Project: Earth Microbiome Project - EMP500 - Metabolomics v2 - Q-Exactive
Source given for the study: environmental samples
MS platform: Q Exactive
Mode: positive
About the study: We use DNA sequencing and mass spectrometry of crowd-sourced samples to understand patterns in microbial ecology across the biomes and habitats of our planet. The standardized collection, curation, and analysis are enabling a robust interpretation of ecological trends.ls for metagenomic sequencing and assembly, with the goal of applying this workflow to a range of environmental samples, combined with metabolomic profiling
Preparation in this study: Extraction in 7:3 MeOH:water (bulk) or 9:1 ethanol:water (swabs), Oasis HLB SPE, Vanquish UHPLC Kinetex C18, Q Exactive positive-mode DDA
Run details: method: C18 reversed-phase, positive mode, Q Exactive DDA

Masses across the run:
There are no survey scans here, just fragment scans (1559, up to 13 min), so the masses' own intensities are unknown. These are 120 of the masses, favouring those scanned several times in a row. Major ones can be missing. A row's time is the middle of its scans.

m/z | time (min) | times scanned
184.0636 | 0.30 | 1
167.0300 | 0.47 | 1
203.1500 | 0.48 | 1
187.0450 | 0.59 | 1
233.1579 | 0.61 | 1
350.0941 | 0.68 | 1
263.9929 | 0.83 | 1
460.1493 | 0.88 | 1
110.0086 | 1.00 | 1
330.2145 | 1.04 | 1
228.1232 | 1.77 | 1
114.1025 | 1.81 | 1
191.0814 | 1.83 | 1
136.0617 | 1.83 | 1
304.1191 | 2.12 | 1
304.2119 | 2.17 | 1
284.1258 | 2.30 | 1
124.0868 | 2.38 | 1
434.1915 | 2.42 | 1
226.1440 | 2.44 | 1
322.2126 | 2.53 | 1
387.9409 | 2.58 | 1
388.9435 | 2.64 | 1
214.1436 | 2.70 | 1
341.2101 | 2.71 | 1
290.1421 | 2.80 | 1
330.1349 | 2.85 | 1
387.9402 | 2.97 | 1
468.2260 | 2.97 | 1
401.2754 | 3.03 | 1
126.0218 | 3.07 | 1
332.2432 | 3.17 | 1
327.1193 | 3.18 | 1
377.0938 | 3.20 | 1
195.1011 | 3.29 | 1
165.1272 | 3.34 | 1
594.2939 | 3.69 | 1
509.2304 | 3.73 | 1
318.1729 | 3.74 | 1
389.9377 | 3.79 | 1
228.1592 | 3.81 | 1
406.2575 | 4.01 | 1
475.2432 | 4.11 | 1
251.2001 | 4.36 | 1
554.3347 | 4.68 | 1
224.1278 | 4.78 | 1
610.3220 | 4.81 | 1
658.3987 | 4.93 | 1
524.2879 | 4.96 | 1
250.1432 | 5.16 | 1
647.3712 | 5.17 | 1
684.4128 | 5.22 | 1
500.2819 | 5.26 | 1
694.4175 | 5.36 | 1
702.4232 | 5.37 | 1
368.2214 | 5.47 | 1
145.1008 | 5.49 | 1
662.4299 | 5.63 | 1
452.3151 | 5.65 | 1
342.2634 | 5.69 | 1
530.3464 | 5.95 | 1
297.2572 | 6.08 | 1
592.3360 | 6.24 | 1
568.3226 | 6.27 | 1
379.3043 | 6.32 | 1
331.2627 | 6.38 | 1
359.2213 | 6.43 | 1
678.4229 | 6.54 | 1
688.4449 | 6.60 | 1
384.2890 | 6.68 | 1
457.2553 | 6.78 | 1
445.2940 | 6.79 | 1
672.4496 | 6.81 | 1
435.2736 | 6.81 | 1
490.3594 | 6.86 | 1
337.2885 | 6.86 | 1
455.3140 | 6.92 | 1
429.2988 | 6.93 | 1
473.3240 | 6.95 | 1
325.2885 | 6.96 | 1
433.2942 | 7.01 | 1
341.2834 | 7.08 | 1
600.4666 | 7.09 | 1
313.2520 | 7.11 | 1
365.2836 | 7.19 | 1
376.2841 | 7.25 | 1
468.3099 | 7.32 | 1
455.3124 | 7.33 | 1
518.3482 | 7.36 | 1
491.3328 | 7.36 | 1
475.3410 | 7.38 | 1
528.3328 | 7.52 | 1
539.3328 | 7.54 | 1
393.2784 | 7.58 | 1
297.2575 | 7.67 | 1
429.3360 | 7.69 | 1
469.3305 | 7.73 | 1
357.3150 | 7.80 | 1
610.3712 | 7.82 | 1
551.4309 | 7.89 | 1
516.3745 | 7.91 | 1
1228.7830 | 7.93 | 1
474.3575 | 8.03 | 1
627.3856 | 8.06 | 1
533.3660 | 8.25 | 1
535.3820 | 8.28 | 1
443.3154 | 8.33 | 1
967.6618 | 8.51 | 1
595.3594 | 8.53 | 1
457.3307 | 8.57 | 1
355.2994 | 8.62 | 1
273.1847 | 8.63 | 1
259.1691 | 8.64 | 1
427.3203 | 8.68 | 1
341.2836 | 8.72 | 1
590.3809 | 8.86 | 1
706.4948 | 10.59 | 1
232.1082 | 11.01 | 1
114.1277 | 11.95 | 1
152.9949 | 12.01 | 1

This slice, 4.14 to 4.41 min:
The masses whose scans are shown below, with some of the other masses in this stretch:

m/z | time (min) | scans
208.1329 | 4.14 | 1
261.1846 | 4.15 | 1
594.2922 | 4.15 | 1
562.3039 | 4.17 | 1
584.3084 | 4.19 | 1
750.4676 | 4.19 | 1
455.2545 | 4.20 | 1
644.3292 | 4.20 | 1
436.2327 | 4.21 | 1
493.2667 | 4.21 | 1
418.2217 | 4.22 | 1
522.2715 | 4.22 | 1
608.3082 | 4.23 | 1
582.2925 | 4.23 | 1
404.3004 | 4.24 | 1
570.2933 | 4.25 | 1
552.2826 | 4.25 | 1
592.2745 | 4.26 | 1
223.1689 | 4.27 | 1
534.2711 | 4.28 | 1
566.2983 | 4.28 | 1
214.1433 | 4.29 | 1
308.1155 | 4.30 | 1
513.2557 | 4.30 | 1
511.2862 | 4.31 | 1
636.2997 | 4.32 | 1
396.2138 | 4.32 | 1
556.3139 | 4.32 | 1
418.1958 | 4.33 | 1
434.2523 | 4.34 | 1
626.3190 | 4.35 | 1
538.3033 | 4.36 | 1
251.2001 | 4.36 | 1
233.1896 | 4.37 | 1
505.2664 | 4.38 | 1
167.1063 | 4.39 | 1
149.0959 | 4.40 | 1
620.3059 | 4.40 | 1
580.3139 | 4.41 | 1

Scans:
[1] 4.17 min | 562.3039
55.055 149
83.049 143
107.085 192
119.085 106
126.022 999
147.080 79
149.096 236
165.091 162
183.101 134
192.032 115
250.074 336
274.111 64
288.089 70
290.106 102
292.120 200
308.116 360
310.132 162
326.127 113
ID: Tentative composition C27H48NO9S+. (p = 0.76).
Peak assignments:
  326.127 C12H24NO7S+
  310.132 C12H24NO6S+
  308.116 C12H22NO6S+
  292.120 C12H22NO5S+
  290.106 C12H20NO5S+
  288.089 C12H18NO5S+
  274.111 C12H20NO4S+
  250.074 C9H16NO5S+
  192.032 C6H10NO4S+
  183.101 C10H15O3+
  165.091 C10H13O2+
  149.096 C10H13O+
  147.080 C10H11O+
  126.022 C2H8NO3S+
  119.085 C9H11+
  107.085 C8H11+
  83.049 C5H7O+
  55.055 C4H7+

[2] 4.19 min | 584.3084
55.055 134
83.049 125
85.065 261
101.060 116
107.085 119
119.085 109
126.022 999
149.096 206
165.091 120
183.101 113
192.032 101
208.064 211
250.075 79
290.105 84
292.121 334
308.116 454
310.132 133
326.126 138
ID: Tentative composition C26H50NO11S+. This ion alone may not settle the call. (p = 0.57).
Peak assignments:
  326.126 C12H24NO7S+
  310.132 C12H24NO6S+
  308.116 C12H22NO6S+
  292.121 C12H22NO5S+
  290.105 C12H20NO5S+
  250.075 C9H16NO5S+
  208.064 C7H14NO4S+
  192.032 C6H10NO4S+
  183.101 C10H15O3+
  165.091 C10H13O2+
  149.096 C10H13O+
  126.022 C2H8NO3S+
  119.085 C9H11+
  107.085 C8H11+
  101.060 C5H9O2+
  85.065 C5H9O+
  83.049 C5H7O+
  55.055 C4H7+

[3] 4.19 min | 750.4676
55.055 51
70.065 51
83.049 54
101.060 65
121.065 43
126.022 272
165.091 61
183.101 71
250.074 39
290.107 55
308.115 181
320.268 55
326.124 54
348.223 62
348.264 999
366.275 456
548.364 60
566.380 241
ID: Fragments with one fitting formula: 101.060 C5H9O2+, 83.049 C5H7O+, 70.065 C4H8N+, 55.055 C4H7+. Formula: undetermined. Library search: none.

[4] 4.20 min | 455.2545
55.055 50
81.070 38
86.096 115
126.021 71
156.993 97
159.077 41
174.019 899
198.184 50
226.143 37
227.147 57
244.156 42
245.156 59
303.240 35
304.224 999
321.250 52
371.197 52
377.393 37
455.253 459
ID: Fragments with one fitting formula: 86.096 C5H12N+, 55.055 C4H7+. Formula: undetermined. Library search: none.

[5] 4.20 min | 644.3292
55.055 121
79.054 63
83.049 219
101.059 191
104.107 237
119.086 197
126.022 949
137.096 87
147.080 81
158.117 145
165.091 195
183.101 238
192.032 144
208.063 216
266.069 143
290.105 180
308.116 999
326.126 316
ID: Tentative composition C35H47N3NaO7+. This ion alone may not settle the call. (p = 0.51).
Peak assignments:
  326.126 C19H17N3NaO+
  308.116 C19H15N3Na+
  266.069 C16H9N3Na+
  208.063 C13H8N2O+•
  183.101 C10H15O3+
  165.091 C10H13O2+
  158.117 C8H16NO2+
  147.080 C10H11O+
  137.096 C9H13O+
  119.086 C9H11+
  104.107 C5H14NO+
  101.059 C5H9O2+
  83.049 C5H7O+
  79.054 C6H7+
  55.055 C4H7+

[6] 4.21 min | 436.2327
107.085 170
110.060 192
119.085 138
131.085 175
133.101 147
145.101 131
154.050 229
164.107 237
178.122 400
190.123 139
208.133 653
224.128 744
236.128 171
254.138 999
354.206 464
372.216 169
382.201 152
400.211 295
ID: Composition C23H34NO7+; not identified further. (p = 0.98).
Peak assignments:
  400.211 C23H30NO5+ (2 H2O lost)
  382.201 C23H28NO4+ (3 H2O lost)
  372.216 C22H30NO4+ (CH2O2 + H2O lost)
  354.206 C22H28NO3+
  254.138 C13H20NO4+
  236.128 C13H18NO3+
  224.128 C12H18NO3+
  208.133 C12H18NO2+
  190.123 C12H16NO+
  178.122 C11H16NO+
  164.107 C10H14NO+
  154.050 C7H8NO3+
  145.101 C11H13+
  131.085 C10H11+
  119.085 C9H11+
  110.060 C6H8NO+
  107.085 C8H11+

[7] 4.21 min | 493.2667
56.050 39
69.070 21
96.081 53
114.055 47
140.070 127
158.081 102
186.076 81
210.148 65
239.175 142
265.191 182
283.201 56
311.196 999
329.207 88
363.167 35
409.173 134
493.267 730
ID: Fragments with one fitting formula: 158.081 C7H12NO3+, 140.070 C7H10NO2+, 96.081 C6H10N+. Ranked ion formulas (unconfirmed): C27H38N2NaO5+, score 0.15. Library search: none.

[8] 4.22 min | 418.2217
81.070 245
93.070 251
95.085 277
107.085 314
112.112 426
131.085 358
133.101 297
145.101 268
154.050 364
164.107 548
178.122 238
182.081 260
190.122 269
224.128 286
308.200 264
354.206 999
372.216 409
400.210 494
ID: Composition C23H32NO6+; not identified further. (p = 1.00).
Peak assignments:
  400.210 C23H30NO5+ (H2O lost)
  372.216 C22H30NO4+ (CH2O2 lost)
  354.206 C22H28NO3+ (CH2O2 + H2O lost)
  308.200 C21H26NO+
  224.128 C12H18NO3+
  190.122 C12H16NO+
  182.081 C9H12NO3+
  178.122 C11H16NO+
  164.107 C10H14NO+
  154.050 C7H8NO3+
  145.101 C11H13+
  131.085 C10H11+
  112.112 C7H14N+
  107.085 C8H11+
  95.085 C7H11+
  93.070 C7H9+
  81.070 C6H9+

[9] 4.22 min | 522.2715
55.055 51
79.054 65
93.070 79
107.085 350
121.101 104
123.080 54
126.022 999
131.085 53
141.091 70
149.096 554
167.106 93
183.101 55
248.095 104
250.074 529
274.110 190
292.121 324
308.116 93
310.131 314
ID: Tentative composition C24H44NO9S+. (p = 0.77).
Peak assignments:
  310.131 C12H24NO6S+
  308.116 C12H22NO6S+
  292.121 C12H22NO5S+
  274.110 C12H20NO4S+
  250.074 C9H16NO5S+
  248.095 C10H18NO4S+
  183.101 C10H15O3+
  167.106 C10H15O2+
  149.096 C10H13O+
  141.091 C8H13O2+
  131.085 C10H11+
  126.022 C2H8NO3S+
  123.080 C8H11O+
  107.085 C8H11+
  93.070 C7H9+
  79.054 C6H7+
  55.055 C4H7+

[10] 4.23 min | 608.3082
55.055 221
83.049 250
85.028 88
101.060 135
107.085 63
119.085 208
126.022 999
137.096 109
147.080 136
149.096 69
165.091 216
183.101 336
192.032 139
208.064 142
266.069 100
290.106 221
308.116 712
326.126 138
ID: Fragments with one fitting formula: 149.096 C10H13O+, 137.096 C9H13O+, 119.085 C9H11+, 107.085 C8H11+, 101.060 C5H9O2+, 85.028 C4H5O2+, 83.049 C5H7O+, 55.055 C4H7+. Formula: undetermined. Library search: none.

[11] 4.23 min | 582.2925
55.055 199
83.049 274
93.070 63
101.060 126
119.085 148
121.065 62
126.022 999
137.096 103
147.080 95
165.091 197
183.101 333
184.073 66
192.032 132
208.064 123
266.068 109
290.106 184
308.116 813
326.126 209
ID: Fragments with one fitting formula: 137.096 C9H13O+, 121.065 C8H9O+, 119.085 C9H11+, 101.060 C5H9O2+, 93.070 C7H9+, 83.049 C5H7O+, 55.055 C4H7+. Formula: undetermined. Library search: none.

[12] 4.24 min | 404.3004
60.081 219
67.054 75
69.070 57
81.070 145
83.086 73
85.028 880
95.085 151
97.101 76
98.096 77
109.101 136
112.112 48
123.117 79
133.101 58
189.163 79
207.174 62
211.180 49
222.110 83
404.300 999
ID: CAR 14:0;O2, C21H41NO6, [M+H]+; acylcarnitine by its class-specific fragments.
Peak assignments:
  404.300 C21H42NO6+ precursor
  207.174 C14H23O+
  189.163 C14H21+
  112.112 C7H14N+
  109.101 C8H13+
  98.096 C6H12N+
  97.101 C7H13+
  95.085 C7H11+
  85.028 C4H5O2+
  83.086 C6H11+
  81.070 C6H9+
  69.070 C5H9+
  67.054 C5H7+
  60.081 C3H10N+

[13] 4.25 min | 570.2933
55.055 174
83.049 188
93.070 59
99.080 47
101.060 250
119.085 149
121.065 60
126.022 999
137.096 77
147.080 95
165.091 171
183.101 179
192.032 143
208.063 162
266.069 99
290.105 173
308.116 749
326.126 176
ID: Fragments with one fitting formula: 137.096 C9H13O+, 121.065 C8H9O+, 119.085 C9H11+, 101.060 C5H9O2+, 93.070 C7H9+, 83.049 C5H7O+, 55.055 C4H7+. Formula: undetermined. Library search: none.

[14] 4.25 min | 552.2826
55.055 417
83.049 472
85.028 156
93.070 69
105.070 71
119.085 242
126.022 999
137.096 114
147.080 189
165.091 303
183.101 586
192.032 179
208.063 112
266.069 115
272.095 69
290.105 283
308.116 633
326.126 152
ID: Fragments with one fitting formula: 137.096 C9H13O+, 119.085 C9H11+, 105.070 C8H9+, 93.070 C7H9+, 85.028 C4H5O2+, 83.049 C5H7O+, 55.055 C4H7+. Ranked ion formulas (unconfirmed): C25H46NO10S+, score 0.18. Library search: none.

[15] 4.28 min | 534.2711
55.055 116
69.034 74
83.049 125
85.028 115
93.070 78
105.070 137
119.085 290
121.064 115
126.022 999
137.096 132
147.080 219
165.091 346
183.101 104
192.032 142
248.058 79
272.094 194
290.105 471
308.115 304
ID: Fragments with one fitting formula: 137.096 C9H13O+, 121.064 C8H9O+, 119.085 C9H11+, 105.070 C8H9+, 93.070 C7H9+, 85.028 C4H5O2+, 83.049 C5H7O+, 69.034 C4H5O+, 55.055 C4H7+. Ranked ion formulas (unconfirmed): C25H44NO9S+, score 0.10. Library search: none.

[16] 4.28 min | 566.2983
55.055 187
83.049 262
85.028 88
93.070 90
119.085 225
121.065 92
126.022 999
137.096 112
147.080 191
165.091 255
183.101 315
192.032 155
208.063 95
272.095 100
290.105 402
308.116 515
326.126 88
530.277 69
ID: Tentative composition C26H48NO10S+. (p = 0.78).
Peak assignments:
  530.277 C26H44NO8S+ (2 H2O lost)
  326.126 C12H24NO7S+
  308.116 C12H22NO6S+
  290.105 C12H20NO5S+
  272.095 C12H18NO4S+
  208.063 C7H14NO4S+
  192.032 C6H10NO4S+
  183.101 C10H15O3+
  165.091 C10H13O2+
  147.080 C10H11O+
  137.096 C9H13O+
  126.022 C2H8NO3S+
  121.065 C8H9O+
  119.085 C9H11+
  93.070 C7H9+
  85.028 C4H5O2+
  83.049 C5H7O+
  55.055 C4H7+

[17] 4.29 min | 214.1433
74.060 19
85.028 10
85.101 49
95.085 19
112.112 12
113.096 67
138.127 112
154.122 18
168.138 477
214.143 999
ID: Composition C11H20NO3+; not identified further. (p = 1.00). Likely class: Carboxylic acids and derivatives.
Peak assignments:
  214.143 C11H20NO3+ precursor
  168.138 C10H18NO+ (CH2O2 lost)
  138.127 C9H16N+ (C2H4O3 lost)
  113.096 C7H13O+
  85.101 C6H13+

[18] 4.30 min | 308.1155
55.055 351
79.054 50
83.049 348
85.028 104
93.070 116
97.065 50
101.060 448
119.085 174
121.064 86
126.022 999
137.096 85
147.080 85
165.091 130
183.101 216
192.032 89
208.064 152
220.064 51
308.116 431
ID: Tentative composition C12H22NO6S+. (p = 0.56).
Peak assignments:
  308.116 C12H22NO6S+ precursor
  220.064 C8H14NO4S+ (C4H8O2 lost)
  208.064 C7H14NO4S+
  192.032 C6H10NO4S+
  183.101 C10H15O3+
  165.091 C10H13O2+
  147.080 C10H11O+
  137.096 C9H13O+
  126.022 C2H8NO3S+
  121.064 C8H9O+
  119.085 C9H11+
  101.060 C5H9O2+
  97.065 C6H9O+
  93.070 C7H9+
  85.028 C4H5O2+
  83.049 C5H7O+
  79.054 C6H7+
  55.055 C4H7+

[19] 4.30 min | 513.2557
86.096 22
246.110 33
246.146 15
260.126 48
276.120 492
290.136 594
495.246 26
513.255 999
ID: Ranked ion formulas (unconfirmed): C23H37N4O9+, score 0.10; C26H38N2NaO7+, score 0.09. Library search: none.

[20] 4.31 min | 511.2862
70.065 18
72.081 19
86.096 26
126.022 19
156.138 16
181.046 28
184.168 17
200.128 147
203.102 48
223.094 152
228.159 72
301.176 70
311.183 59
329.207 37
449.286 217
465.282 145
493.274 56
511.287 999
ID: Precursor loses CH2O2 to 465.282. Fragments with one fitting formula: 156.138 C9H18NO+, 86.096 C5H12N+, 72.081 C4H10N+, 70.065 C4H8N+. Formula: undetermined. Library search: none.

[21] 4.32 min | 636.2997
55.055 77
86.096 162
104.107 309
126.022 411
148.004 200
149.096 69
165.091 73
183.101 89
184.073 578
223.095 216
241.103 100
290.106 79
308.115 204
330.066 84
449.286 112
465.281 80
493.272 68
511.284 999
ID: Fragments with one fitting formula: 149.096 C10H13O+, 104.107 C5H14NO+, 86.096 C5H12N+, 55.055 C4H7+. Formula: undetermined. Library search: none.

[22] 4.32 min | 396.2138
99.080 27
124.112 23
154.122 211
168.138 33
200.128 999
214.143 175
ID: Ranked ion formulas (unconfirmed): C17H35NO7P+, score 0.70. If C17H35NO7P+: assigned ions: 214.143 C11H20NO3+, 200.128 C10H18NO3+, 154.122 C9H16NO+. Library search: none.

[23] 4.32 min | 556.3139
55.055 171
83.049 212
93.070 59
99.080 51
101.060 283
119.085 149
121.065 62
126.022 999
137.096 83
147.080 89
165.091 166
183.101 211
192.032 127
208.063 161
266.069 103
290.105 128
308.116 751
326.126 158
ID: Fragments with one fitting formula: 137.096 C9H13O+, 121.065 C8H9O+, 119.085 C9H11+, 101.060 C5H9O2+, 99.080 C6H11O+, 93.070 C7H9+, 83.049 C5H7O+, 55.055 C4H7+. Ranked ion formulas (unconfirmed): C25H50NO10S+, score 0.11. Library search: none.

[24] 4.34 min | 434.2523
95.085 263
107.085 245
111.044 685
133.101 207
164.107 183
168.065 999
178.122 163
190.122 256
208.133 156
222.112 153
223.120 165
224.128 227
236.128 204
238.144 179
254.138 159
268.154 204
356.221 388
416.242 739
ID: Tentative composition C24H36NO6+. (p = 0.87).
Peak assignments:
  416.242 C24H34NO5+ (H2O lost)
  356.221 C22H30NO3+ (C2H6O3 lost)
  268.154 C14H22NO4+
  254.138 C13H20NO4+
  238.144 C13H20NO3+
  236.128 C13H18NO3+
  224.128 C12H18NO3+
  223.120 C12H17NO3+•
  222.112 C12H16NO3+
  208.133 C12H18NO2+
  190.122 C12H16NO+
  178.122 C11H16NO+
  168.065 C8H10NO3+
  164.107 C10H14NO+
  111.044 C6H7O2+
  107.085 C8H11+
  95.085 C7H11+

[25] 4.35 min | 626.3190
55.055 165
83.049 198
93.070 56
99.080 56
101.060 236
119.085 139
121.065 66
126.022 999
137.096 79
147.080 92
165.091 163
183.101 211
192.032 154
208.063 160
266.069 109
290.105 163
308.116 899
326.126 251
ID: Tentative composition C35H45N3NaO6+. This ion alone may not settle the call. (p = 0.56).
Peak assignments:
  326.126 C19H17N3NaO+
  308.116 C19H15N3Na+
  266.069 C16H9N3Na+
  208.063 C13H8N2O+•
  183.101 C10H15O3+
  165.091 C10H13O2+
  147.080 C10H11O+
  137.096 C9H13O+
  121.065 C8H9O+
  119.085 C9H11+
  101.060 C5H9O2+
  99.080 C6H11O+
  93.070 C7H9+
  83.049 C5H7O+
  55.055 C4H7+

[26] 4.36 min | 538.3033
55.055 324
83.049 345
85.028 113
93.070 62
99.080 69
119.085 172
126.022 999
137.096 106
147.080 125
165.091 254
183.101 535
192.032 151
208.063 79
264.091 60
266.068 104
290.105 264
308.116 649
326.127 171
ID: Ranked ion formulas (unconfirmed): C25H48NO9S+, score 0.89. If right, neutral C25H47NO9S, [M+H]+. If C25H48NO9S+: fragment formulas: 326.127 C12H24NO7S+, 308.116 C12H22NO6S+, 290.105 C12H20NO5S+, 266.068 C9H16NO6S+, 264.091 C10H18NO5S+, 208.063 C7H14NO4S+, 192.032 C6H10NO4S+, 183.101 C10H15O3+, 165.091 C10H13O2+, 147.080 C10H11O+, 137.096 C9H13O+, 126.022 C2H8NO3S+, 119.085 C9H11+, 99.080 C6H11O+, 93.070 C7H9+, 85.028 C4H5O2+, 83.049 C5H7O+, 55.055 C4H7+. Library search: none.

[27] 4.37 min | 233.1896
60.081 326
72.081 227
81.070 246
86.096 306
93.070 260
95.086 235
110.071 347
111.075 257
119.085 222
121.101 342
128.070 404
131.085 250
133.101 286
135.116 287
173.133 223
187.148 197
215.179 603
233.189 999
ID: Precursor loses H2O to 215.179, C2H6O to 187.148. Fragments with one fitting formula: 173.133 C13H17+, 131.085 C10H11+, 119.085 C9H11+, 95.086 C7H11+, 93.070 C7H9+, 81.070 C6H9+. Formula: undetermined. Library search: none.

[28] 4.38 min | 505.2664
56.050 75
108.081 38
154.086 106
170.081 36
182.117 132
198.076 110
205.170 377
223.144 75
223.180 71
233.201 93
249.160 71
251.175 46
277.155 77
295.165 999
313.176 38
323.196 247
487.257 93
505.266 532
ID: Ranked ion formulas (unconfirmed): C23H42N2O8P+, score 0.71; C28H38N2NaO5+, score 0.26. If right, neutral C23H41N2O8P, [M+H]+. If C23H42N2O8P+: fragment formulas: 487.257 C23H40N2O7P+, 323.196 C17H27N2O4+, 295.165 C15H23N2O4+, 277.155 C15H21N2O3+, 251.175 C14H23N2O2+, 249.160 C14H21N2O2+, 233.201 C15H25N2+, 223.180 C13H23N2O+, 223.144 C12H19N2O2+, 205.170 C13H21N2+, 198.076 C9H12NO4+, 182.117 C10H16NO2+, 154.086 C8H12NO2+, 56.050 C3H6N+. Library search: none.

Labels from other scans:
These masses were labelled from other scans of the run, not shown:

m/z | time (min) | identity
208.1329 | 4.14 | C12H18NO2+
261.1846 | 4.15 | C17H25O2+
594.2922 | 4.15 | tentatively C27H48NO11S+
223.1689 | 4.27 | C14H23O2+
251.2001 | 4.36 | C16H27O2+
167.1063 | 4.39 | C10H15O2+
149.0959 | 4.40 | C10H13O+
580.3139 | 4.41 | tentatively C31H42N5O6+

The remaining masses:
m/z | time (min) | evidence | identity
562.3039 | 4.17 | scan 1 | tentatively C27H48NO9S+
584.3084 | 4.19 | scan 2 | tentatively C26H50NO11S+
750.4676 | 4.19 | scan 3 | unknown
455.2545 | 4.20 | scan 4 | unknown
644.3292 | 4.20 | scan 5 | tentatively C35H47N3NaO7+
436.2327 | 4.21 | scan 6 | C23H34NO7+
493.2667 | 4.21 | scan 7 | unknown
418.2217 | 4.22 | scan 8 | C23H32NO6+
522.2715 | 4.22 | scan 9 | tentatively C24H44NO9S+
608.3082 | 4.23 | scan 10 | unknown
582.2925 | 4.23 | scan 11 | unknown
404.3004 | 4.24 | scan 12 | CAR 14:0;O2, C21H41NO6 [M+H]+
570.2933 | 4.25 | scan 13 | unknown
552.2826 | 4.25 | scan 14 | unknown
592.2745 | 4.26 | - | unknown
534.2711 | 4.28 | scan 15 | unknown
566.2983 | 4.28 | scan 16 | tentatively C26H48NO10S+
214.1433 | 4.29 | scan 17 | C11H20NO3+
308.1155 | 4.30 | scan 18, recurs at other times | tentatively C12H22NO6S+ (perhaps background, or a peak's tail)
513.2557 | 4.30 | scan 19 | unknown
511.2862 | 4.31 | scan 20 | unknown
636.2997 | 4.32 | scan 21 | unknown
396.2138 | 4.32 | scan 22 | unknown
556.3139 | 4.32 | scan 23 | unknown
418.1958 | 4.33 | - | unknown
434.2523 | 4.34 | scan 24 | tentatively C24H36NO6+
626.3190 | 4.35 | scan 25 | tentatively C35H45N3NaO6+
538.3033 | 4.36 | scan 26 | unknown
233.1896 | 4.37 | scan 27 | unknown
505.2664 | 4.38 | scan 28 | unknown
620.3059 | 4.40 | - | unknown